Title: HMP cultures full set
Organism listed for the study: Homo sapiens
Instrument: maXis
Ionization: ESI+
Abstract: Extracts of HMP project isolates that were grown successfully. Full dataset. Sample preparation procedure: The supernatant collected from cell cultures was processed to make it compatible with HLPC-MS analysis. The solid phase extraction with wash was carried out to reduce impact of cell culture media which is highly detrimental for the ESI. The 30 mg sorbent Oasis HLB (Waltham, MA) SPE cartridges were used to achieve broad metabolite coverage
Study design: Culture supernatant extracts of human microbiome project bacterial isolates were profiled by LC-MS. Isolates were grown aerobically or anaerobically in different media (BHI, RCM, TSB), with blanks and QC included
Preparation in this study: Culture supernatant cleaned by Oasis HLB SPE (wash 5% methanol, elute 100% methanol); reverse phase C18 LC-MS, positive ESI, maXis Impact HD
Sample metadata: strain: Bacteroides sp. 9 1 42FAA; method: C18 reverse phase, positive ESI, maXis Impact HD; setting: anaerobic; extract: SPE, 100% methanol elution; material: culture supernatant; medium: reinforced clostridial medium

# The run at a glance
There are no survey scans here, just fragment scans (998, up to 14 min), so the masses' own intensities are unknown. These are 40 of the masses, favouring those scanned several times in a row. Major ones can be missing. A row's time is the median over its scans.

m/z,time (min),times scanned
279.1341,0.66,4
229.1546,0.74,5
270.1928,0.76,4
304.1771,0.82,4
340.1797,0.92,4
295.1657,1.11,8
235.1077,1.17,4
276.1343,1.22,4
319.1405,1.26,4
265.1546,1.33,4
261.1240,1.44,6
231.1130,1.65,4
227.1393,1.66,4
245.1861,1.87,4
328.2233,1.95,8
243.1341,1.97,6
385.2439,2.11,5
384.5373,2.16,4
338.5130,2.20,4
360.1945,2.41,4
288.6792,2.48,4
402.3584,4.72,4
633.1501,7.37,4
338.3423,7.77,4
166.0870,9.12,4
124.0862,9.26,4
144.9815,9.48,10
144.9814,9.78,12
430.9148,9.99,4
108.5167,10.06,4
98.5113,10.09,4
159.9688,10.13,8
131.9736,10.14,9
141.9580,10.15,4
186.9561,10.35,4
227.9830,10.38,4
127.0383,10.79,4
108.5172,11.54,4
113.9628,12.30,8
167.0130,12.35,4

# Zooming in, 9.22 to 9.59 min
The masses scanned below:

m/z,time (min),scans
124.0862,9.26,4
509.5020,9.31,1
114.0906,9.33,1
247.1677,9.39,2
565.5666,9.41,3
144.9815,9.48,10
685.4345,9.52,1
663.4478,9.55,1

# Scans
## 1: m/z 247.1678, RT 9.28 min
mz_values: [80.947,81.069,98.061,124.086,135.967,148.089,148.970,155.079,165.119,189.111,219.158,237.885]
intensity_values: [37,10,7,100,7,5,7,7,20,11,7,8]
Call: Ion formula probably C12H19N6+. This scan alone may not settle the call. Confidence 0.86.
Peak assignments:
81.069: C6H9+ loss of C6H10N6
124.086: C6H10N3+ loss of C6H9N3

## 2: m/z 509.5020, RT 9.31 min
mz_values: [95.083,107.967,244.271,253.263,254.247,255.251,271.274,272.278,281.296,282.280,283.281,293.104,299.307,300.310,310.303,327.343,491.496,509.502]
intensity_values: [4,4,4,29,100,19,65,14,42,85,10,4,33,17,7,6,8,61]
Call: [M+H]+ of C32H64N2O2; a weak lead is N-[2-(tetradecanoylamino)ethyl]hexadecanamide, CCCCCCCCCCCCCCCC(=O)NCCNC(=O)CCCCCCCCCCCCC or something close to it. This scan alone may not settle the call. Confidence 0.53.
Peak assignments:
253.263: C16H33N2+
254.247: C16H32NO+
271.274: C16H35N2O+
281.296: C18H37N2+
282.280: C18H36NO+
509.502: precursor

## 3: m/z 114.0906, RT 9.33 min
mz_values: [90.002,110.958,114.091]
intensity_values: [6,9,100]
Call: Ion formula probably C6H12NO+. This scan alone may not settle the call.

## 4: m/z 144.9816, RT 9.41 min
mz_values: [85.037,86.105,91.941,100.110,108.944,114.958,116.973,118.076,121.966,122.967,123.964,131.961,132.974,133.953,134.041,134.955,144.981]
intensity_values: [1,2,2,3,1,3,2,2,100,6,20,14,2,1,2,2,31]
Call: Likely inorganic or metal-containing ion. Confidence 0.80.

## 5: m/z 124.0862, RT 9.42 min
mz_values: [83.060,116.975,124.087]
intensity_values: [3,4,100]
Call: Ion formula probably C6H10N3+. This scan alone may not settle the call.

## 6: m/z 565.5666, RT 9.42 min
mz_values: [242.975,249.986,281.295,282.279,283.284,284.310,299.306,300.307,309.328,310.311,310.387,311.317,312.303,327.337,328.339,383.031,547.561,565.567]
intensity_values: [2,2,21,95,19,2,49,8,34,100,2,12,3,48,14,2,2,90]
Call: Likely N-[2-(hexadecanoylamino)ethyl]octadecanamide, CCCCCCCCCCCCCCCCCC(=O)NCCNC(=O)CCCCCCCCCCCCCCC or a close isomer (C36H72N2O2, [M+H]+). Confidence 0.72. Class: Fatty Acyls.
Peak assignments:
281.295: C18H37N2+
282.279: C18H36NO+
299.306: C18H39N2O+
310.311: C20H40NO+
327.337: C20H43N2O+
565.567: precursor

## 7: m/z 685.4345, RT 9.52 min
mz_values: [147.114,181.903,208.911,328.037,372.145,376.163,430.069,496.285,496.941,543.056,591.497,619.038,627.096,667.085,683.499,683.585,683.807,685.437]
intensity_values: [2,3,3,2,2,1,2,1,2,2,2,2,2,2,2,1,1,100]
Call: Composition C42H63NaO4P+; not identified further. This ion alone may not settle the call.

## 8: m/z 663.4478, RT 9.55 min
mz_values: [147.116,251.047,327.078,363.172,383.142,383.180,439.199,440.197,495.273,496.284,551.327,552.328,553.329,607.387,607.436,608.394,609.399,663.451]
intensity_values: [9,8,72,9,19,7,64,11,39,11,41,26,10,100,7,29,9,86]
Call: Formula C42H63O4P, ion [M+H]+. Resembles Tris(2,4-di-tert-butylphenyl)phosphate (CC(C)(C)c1ccc(OP(=O)(Oc2ccc(C(C)(C)C)cc2C(C)(C)C)Oc2ccc(C(C)(C)C)cc2C(C)(C)C)c(C(C)(C)C)c1) but not peak for peak; possibly an isomer. (Organic phosphoric acids and derivatives).
Peak assignments:
383.142: C22H24O4P+
439.199: C26H32O4P+
551.327: C34H48O4P+ loss of C8H16
607.387: C38H56O4P+ loss of C4H8
608.394: C38H57O4P+•
663.451: precursor

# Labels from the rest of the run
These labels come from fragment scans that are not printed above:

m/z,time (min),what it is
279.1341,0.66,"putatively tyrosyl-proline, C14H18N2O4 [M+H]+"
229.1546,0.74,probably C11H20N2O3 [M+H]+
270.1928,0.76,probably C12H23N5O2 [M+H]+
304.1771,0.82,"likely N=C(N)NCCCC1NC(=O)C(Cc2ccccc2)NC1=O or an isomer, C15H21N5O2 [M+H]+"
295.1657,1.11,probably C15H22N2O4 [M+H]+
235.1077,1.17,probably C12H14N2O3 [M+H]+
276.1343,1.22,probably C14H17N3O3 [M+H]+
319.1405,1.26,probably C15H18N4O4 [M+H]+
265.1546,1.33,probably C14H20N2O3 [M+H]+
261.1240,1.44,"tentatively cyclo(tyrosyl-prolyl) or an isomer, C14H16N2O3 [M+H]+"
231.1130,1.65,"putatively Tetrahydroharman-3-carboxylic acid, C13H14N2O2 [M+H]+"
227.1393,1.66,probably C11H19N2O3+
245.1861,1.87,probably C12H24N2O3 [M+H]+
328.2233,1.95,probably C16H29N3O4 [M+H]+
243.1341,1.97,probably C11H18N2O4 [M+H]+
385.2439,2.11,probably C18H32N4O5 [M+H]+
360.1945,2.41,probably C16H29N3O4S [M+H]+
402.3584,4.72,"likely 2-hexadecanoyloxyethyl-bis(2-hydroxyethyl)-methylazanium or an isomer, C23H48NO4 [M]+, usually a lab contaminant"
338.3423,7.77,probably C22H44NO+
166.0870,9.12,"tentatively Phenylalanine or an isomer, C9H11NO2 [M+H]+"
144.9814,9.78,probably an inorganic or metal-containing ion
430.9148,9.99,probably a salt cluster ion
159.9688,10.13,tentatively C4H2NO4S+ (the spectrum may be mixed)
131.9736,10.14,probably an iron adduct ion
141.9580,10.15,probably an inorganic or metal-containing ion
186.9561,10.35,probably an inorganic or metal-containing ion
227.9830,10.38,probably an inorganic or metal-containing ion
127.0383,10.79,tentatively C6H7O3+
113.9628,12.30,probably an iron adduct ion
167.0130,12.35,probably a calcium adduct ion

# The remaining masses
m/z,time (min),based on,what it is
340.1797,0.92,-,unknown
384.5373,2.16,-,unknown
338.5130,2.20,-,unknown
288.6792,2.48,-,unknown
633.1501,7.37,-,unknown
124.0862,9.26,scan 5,tentatively C6H10N3+
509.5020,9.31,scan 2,"tentatively N-[2-(tetradecanoylamino)ethyl]hexadecanamide or an isomer, C32H64N2O2 [M+H]+, usually a lab contaminant"
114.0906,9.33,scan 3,tentatively C6H12NO+
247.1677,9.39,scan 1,tentatively C12H19N6+
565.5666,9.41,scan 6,"likely N-[2-(hexadecanoylamino)ethyl]octadecanamide or an isomer, C36H72N2O2 [M+H]+, usually a lab contaminant"
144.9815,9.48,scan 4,probably an inorganic or metal-containing ion
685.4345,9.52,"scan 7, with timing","probably [M+Na]+ of the molecule that gives 663.4478 (tentatively Tris(2,4-di-tert-butylphenyl)phosphate or an isomer), usually a lab contaminant"
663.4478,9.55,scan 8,"tentatively Tris(2,4-di-tert-butylphenyl)phosphate or an isomer, C42H63O4P [M+H]+, usually a lab contaminant"
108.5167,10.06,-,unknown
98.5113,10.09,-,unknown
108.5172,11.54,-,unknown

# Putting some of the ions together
- At 9.55 min, 2 masses probably come from one molecule, tentatively Tris(2,4-di-tert-butylphenyl)phosphate or an isomer (C42H63O4P), usually a lab contaminant: 663.4478 [M+H]+ and 685.4345 [M+Na]+.